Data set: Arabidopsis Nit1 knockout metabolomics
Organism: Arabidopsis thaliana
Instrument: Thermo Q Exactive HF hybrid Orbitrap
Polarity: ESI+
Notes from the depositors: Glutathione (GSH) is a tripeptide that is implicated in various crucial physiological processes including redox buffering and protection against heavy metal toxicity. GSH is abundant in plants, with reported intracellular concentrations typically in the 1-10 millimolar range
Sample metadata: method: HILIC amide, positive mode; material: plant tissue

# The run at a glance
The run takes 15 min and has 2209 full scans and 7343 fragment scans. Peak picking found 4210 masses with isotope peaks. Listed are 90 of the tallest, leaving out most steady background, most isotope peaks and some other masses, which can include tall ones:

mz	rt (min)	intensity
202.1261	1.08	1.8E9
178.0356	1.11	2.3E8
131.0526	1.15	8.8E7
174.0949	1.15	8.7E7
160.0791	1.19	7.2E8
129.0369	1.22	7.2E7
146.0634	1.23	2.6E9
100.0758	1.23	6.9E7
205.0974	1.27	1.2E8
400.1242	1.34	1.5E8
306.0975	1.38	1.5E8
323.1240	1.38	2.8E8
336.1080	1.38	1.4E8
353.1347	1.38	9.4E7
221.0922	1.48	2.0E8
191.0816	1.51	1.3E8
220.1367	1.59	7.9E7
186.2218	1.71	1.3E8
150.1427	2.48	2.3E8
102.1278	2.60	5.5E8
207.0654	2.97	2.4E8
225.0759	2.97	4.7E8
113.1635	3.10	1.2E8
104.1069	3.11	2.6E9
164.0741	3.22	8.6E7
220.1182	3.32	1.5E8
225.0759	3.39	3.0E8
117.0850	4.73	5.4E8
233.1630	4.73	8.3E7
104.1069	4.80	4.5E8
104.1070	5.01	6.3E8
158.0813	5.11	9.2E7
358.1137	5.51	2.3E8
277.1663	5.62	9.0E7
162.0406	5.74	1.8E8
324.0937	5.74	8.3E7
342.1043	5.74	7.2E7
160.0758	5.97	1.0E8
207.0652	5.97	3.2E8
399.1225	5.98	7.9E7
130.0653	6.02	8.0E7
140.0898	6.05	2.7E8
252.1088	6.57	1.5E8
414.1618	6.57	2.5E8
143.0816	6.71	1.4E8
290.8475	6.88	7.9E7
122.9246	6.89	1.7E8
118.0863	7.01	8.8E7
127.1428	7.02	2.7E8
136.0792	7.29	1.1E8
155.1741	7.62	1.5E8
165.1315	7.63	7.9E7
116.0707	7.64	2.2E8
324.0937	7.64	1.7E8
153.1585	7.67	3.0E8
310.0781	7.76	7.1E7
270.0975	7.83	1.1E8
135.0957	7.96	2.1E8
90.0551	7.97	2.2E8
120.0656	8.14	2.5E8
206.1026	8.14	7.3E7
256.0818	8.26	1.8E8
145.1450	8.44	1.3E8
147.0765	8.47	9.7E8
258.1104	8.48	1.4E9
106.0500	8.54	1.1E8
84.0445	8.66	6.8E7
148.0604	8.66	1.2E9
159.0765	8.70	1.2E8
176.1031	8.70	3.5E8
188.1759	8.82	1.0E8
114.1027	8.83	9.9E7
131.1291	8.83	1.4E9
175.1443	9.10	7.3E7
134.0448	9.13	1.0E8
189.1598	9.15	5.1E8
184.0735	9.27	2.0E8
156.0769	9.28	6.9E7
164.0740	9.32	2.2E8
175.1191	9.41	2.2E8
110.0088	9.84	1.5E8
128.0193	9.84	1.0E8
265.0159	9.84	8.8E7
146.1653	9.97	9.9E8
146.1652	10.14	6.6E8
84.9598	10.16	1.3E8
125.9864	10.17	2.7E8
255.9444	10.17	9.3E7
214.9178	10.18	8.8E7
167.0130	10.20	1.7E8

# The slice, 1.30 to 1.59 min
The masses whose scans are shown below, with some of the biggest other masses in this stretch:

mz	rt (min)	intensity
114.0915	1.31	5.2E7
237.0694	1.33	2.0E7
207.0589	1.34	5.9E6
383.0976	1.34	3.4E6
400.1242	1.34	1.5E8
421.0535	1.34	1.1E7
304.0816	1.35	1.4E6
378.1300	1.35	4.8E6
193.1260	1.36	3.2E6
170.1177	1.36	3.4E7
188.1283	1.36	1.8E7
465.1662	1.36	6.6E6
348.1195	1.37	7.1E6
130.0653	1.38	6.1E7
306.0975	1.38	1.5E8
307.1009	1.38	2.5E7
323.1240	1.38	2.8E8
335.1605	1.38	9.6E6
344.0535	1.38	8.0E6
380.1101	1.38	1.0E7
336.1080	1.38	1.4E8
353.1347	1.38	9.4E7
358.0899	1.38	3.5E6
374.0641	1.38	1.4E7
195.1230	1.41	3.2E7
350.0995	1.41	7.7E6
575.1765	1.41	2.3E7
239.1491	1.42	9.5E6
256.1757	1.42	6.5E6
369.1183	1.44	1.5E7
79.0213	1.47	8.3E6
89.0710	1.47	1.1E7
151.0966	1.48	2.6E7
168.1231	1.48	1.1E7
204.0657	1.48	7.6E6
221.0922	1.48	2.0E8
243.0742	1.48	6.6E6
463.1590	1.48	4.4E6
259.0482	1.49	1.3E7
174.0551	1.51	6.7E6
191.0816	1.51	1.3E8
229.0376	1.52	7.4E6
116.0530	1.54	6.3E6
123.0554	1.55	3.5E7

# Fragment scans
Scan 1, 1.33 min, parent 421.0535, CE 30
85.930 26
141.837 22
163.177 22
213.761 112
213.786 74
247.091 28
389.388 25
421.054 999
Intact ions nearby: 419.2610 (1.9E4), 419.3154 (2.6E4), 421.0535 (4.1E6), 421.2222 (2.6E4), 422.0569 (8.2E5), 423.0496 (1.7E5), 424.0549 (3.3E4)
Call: Ion formula C17H18KO10+; adduct and structure open. Another ion of the same compound would help confirm this.

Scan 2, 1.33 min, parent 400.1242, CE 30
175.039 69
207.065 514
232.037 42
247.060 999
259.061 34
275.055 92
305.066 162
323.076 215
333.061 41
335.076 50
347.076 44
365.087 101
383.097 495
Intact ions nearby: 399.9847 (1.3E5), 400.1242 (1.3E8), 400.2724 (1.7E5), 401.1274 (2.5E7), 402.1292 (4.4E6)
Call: Appears at about the same time as scan 1, and the two masses fit one molecule, C17H18O10, as [M+K]+ there and [M+NH4]+ here. The ion is then C17H22NO10+.
Assigned peaks:
175.039 = C10H7O3+
207.065 = C11H11O4+
247.060 = C13H11O5+
275.055 = C14H11O6+
305.066 = C15H13O7+
323.076 = C15H15O8+
333.061 = C16H13O8+
335.076 = C16H15O8+
347.076 = C17H15O8+
365.087 = C17H17O9+
383.097 = C17H19O10+

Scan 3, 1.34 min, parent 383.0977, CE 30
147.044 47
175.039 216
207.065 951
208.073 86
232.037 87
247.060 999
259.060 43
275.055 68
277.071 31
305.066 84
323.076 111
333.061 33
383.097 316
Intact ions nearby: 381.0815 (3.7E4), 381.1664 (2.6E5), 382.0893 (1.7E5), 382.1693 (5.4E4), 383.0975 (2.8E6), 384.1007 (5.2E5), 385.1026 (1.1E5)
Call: Elutes with scan 2, and the two masses fit one molecule, C17H18O10, as [M+NH4]+ there and [M+H]+ here. The ion is then C17H19O10+.
Assigned peaks:
147.044 = C9H7O2+
175.039 = C10H7O3+
207.065 = C11H11O4+
247.060 = C13H11O5+
259.060 = C14H11O5+
275.055 = C14H11O6+
305.066 = C15H13O7+
323.076 = C15H15O8+
383.097 = C17H19O10+ precursor

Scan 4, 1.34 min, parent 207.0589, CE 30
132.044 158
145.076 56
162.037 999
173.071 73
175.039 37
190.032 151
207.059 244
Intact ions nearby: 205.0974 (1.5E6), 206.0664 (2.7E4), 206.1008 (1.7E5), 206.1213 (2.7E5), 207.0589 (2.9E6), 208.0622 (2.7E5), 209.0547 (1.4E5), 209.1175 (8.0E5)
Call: Ion C10H11N2OS+, likely [M+H]+ of C10H10N2OS; structure open. (p = 0.93).
Assigned peaks:
132.044 = C8H6NO+
145.076 = C9H9N2+
162.037 = C9H8NS+
173.071 = C10H9N2O+
190.032 = C10H8NOS+
207.059 = C10H11N2OS+ precursor

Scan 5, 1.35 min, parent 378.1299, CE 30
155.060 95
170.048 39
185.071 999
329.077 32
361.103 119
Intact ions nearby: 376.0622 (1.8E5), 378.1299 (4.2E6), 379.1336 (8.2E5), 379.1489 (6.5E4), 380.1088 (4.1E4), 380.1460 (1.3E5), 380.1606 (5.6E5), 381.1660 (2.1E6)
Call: Ion formula C17H20N3O7+; adduct and structure open. (p = 0.99).
Assigned peaks:
155.060 = C10H7N2+
185.071 = C11H9N2O+
361.103 = C17H17N2O7+

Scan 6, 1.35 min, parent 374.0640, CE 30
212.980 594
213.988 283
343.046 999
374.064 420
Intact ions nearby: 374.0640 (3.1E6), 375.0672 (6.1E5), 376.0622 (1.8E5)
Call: Ion formula C16H17KNO7+; adduct and structure open. Another ion of the same compound would help confirm this. (p = 0.98).
Assigned peaks:
212.980 = C6H6KO6+
343.046 = C15H14KNO6+•
374.064 = C16H17KNO7+ precursor

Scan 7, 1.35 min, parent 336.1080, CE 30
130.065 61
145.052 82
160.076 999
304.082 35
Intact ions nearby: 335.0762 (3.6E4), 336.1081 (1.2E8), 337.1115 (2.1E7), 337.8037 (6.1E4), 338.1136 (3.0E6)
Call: Appears at about the same time as scan 6, and the two masses fit one molecule, C16H17NO7, as [M+K]+ there and [M+H]+ here. The ion is then C16H18NO7+.
Assigned peaks:
130.065 = C9H8N+
160.076 = C10H10NO+

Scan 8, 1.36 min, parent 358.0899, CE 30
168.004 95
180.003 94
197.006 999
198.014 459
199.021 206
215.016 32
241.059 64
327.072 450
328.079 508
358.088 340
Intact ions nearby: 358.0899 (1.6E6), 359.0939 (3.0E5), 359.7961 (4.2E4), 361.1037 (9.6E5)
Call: Appears at about the same time as scan 6, and the two masses fit one molecule, C16H17NO7, as [M+K]+ there and [M+Na]+ here. The ion is then C16H17NNaO7+.
Assigned peaks:
197.006 = C6H6NaO6+
199.021 = C6H8NaO6+
327.072 = C15H14NNaO6+•
328.079 = C15H15NNaO6+
358.088 = C16H17NNaO7+ precursor

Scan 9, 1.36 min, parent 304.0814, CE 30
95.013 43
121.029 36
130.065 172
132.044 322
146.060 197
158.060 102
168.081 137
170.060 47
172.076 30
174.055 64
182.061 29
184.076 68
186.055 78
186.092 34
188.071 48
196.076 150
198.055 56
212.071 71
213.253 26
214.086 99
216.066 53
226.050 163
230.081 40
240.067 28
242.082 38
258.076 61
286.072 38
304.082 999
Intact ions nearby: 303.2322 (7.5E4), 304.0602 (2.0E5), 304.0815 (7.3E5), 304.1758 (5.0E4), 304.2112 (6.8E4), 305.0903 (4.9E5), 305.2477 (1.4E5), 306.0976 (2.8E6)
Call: Ion formula C15H14NO6+; adduct and structure open. (p = 0.99).
Assigned peaks:
95.013 = C5H3O2+
121.029 = C7H5O2+
130.065 = C9H8N+
132.044 = C8H6NO+
146.060 = C9H8NO+
158.060 = C10H8NO+
168.081 = C12H10N+
170.060 = C11H8NO+
172.076 = C11H10NO+
174.055 = C10H8NO2+
184.076 = C12H10NO+
186.055 = C11H8NO2+
186.092 = C12H12NO+
188.071 = C11H10NO2+
196.076 = C13H10NO+
198.055 = C12H8NO2+
212.071 = C13H10NO2+
214.086 = C13H12NO2+
216.066 = C12H10NO3+
226.050 = C13H8NO3+
230.081 = C13H12NO3+
240.067 = C14H10NO3+
242.082 = C14H12NO3+
258.076 = C14H12NO4+
286.072 = C15H12NO5+
304.082 = C15H14NO6+ precursor

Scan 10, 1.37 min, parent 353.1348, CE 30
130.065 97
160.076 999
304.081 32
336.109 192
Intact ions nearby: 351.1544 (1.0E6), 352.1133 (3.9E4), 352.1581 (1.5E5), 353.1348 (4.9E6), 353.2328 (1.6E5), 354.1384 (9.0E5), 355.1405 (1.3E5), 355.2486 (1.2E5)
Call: Elutes with scan 6, and together they fit one molecule, C16H17NO7, as [M+K]+ there and [M+NH4]+ here. The ion is then C16H21N2O7+.
Assigned peaks:
130.065 = C9H8N+
160.076 = C10H10NO+
336.109 = C16H18NO7+

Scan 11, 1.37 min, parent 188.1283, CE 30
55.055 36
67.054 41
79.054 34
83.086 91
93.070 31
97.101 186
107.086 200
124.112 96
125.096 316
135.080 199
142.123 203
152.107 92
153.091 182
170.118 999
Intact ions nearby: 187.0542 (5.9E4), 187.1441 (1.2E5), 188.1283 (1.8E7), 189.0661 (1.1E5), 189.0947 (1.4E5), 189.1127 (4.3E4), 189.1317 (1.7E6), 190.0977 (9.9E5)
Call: Ion C9H18NO3+, likely [M+H]+ of C9H17NO3; structure open. (p = 0.98). Class: Fatty Acyls.
Candidates for C9H17NO3 [M+H]+, with the chance of each:
9-amino-9-oxononanoic acid, NC(=O)CCCCCCCC(=O)O, p=0.35
8-amino-7-oxononanoic acid, CC(N)C(=O)CCCCCC(=O)O, p=0.07
8-amino-2-methyl-8-oxooctanoic acid, CC(CCCCCC(N)=O)C(=O)O, p=0.05
other, p=0.53
Assigned peaks:
67.054 = C5H7+
83.086 = C6H11+
97.101 = C7H13+
107.086 = C8H11+
124.112 = C8H14N+
125.096 = C8H13O+
135.080 = C9H11O+
142.123 = C8H16NO+
152.107 = C9H14NO+
153.091 = C9H13O2+
170.118 = C9H16NO2+

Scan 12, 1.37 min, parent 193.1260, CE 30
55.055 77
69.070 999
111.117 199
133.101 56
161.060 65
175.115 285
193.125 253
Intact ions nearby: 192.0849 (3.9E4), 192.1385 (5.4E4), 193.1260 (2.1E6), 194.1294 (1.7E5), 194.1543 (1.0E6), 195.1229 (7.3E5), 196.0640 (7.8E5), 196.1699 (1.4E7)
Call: Ion C9H21O2S+, likely [M+H]+ of C9H20O2S; structure open. (p = 0.92).
Candidates for C9H20O2S [M+H]+, with the chance of each:
C[S+]([O-])CCCCCCCCO (in silico), p=0.09
CCCCCC(O)CC[S+](C)[O-] (in silico), p=0.04
other, p=0.87
Assigned peaks:
55.055 = C4H7+
69.070 = C5H9+
111.117 = C8H15+
175.115 = C9H19OS+
193.125 = C9H21O2S+ precursor

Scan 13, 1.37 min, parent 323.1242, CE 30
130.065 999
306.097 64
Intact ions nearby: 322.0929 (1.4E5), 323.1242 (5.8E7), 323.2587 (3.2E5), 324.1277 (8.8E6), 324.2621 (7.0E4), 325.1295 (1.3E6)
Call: Ion formula C15H19N2O6+; adduct and structure open. (p = 0.99).
Candidates for C15H15NO6 [M+NH4]+, with the chance of each:
O=C1OC2C(O)COC2(O)C1(O)Cc1c[nH]c2ccccc12, p=0.18
O=C1OC2C(O)COC2(OCc2c[nH]c3ccccc23)C1O, p=0.06
other, p=0.76
Assigned peaks:
130.065 = C9H8N+
306.097 = C15H16NO6+

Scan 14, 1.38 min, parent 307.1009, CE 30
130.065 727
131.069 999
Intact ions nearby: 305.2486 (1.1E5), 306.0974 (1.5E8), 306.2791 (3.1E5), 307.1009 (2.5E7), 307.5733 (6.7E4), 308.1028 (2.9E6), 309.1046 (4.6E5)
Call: Ion formula C15H16NO6+; adduct and structure open. The selected precursor is its M+1 isotope peak.

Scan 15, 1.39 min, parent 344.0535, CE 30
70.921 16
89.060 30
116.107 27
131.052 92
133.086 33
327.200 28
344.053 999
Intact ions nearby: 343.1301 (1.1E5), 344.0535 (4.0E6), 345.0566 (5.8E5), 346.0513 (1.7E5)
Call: Elutes with scan 13, and the two masses fit one molecule, C15H15NO6, as [M+NH4]+ there and [M+K]+ here. The ion is then C15H15KNO6+.

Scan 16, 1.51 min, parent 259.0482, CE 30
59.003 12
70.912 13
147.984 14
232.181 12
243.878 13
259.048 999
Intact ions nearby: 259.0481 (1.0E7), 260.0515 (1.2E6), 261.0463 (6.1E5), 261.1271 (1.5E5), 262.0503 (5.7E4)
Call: Ion formula C11H12KN2O3+; adduct and structure open. Another ion of the same compound would help confirm this.

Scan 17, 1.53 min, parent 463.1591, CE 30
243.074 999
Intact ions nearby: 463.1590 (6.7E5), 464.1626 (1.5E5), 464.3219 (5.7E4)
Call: Elutes with scan 16, and together they fit one molecule, C11H12N2O3, as [M+K]+ there and [2M+Na]+ here. That would make the ion C22H24N4NaO6+.
Assigned peaks:
243.074 = C11H12N2NaO3+

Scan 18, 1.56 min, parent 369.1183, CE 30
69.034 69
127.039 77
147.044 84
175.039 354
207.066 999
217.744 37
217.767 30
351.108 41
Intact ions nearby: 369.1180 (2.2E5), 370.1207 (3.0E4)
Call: Ion formula C17H21O9+; adduct and structure open. (p = 1.00). Class: Cinnamic acids and derivatives.
Assigned peaks:
69.034 = C4H5O+
127.039 = C6H7O3+
147.044 = C9H7O2+
175.039 = C10H7O3+
207.066 = C11H11O4+
351.108 = C17H19O8+

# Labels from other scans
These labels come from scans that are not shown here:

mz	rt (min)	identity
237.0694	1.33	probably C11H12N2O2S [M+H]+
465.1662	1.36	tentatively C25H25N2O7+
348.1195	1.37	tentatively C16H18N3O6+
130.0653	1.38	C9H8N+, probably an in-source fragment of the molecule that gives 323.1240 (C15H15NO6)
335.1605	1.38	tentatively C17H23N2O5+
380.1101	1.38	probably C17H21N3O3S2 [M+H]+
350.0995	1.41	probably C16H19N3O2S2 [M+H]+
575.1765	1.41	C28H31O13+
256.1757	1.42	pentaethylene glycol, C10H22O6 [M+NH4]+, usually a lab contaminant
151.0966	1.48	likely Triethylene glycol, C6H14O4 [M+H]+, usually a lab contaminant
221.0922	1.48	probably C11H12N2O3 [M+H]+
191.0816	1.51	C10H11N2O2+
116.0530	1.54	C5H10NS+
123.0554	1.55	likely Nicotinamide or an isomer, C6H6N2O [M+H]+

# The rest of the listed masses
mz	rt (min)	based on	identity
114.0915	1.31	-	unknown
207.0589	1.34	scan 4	probably C10H10N2OS [M+H]+
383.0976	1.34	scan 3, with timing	probably [M+H]+ of the molecule that gives 400.1242 (C17H18O10)
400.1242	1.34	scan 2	probably C17H18O10 [M+NH4]+
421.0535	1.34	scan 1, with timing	probably [M+K]+ of the molecule that gives 400.1242 (C17H18O10)
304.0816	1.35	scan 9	C15H14NO6+
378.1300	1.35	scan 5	C17H20N3O7+
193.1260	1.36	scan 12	probably C9H20O2S [M+H]+
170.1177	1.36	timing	probably [M+H-H2O]+ of the molecule that gives 188.1283 (C9H17NO3)
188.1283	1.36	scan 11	probably C9H17NO3 [M+H]+
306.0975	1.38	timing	probably [M+H]+ of the molecule that gives 323.1240 (C15H15NO6)
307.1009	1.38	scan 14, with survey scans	probably an isotope peak of 306.0975
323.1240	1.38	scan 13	C15H19N2O6+, which with 306.0975, 344.0535 and 130.0653 fits [M+NH4]+ of C15H15NO6
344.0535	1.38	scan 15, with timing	probably [M+K]+ of the molecule that gives 323.1240 (C15H15NO6)
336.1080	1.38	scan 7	C16H18NO7+, which with 358.0899, 353.1347 and 374.0641 fits [M+H]+ of C16H17NO7
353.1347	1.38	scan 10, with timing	probably [M+NH4]+ of the molecule that gives 336.1080 (C16H17NO7)
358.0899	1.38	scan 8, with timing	probably [M+Na]+ of the molecule that gives 336.1080 (C16H17NO7)
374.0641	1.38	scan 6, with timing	probably [M+K]+ of the molecule that gives 336.1080 (C16H17NO7)
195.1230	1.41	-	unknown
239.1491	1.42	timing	probably [M+H]+ of the molecule that gives 256.1757 (pentaethylene glycol), usually a lab contaminant
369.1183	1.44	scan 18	C17H21O9+
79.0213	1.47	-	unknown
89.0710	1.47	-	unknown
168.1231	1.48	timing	probably [M+NH4]+ of the molecule that gives 151.0966 (likely Triethylene glycol), usually a lab contaminant
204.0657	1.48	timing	probably [M+H-NH3]+ of the molecule that gives 221.0922 (C11H12N2O3)
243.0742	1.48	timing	probably [M+Na]+ of the molecule that gives 221.0922 (C11H12N2O3)
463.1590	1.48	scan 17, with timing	probably [2M+Na]+ of the molecule that gives 221.0922 (C11H12N2O3)
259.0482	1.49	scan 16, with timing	probably [M+K]+ of the molecule that gives 221.0922 (C11H12N2O3)
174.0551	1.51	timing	probably [M+H-NH3]+ of the molecule that gives 191.0816 (C10H10N2O2)
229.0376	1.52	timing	probably [M+K]+ of the molecule that gives 191.0816 (C10H10N2O2)

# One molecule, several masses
- At 1.34 min, 3 masses probably come from one molecule, C17H18O10: 400.1242 [M+NH4]+, 383.0976 [M+H]+ and 421.0535 [M+K]+.
- At 1.36 min, 2 masses probably come from one molecule, C9H17NO3: 188.1283 [M+H]+ and 170.1177 [M+H-H2O]+.
- At 1.38 min, 4 masses probably come from one molecule, C15H15NO6: 323.1240 [M+NH4]+, 306.0975 [M+H]+, 344.0535 [M+K]+ and 130.0653 fragment.
- At 1.38 min, 4 masses probably come from one molecule, C16H17NO7: 336.1080 [M+H]+, 358.0899 [M+Na]+, 353.1347 [M+NH4]+ and 374.0641 [M+K]+.
- At 1.42 min, 2 masses probably come from one molecule, pentaethylene glycol (C10H22O6), usually a lab contaminant: 256.1757 [M+NH4]+ and 239.1491 [M+H]+.
- At 1.48 min, 2 masses probably come from one molecule, likely Triethylene glycol (C6H14O4), usually a lab contaminant: 151.0966 [M+H]+ and 168.1231 [M+NH4]+.
- At 1.48 min, 5 masses probably come from one molecule, C11H12N2O3: 221.0922 [M+H]+, 243.0742 [M+Na]+, 259.0482 [M+K]+, 463.1590 [2M+Na]+ and 204.0657 [M+H-NH3]+.
- At 1.51 min, 3 masses probably come from one molecule, C10H10N2O2: 191.0816 [M+H]+, 229.0376 [M+K]+ and 174.0551 [M+H-NH3]+.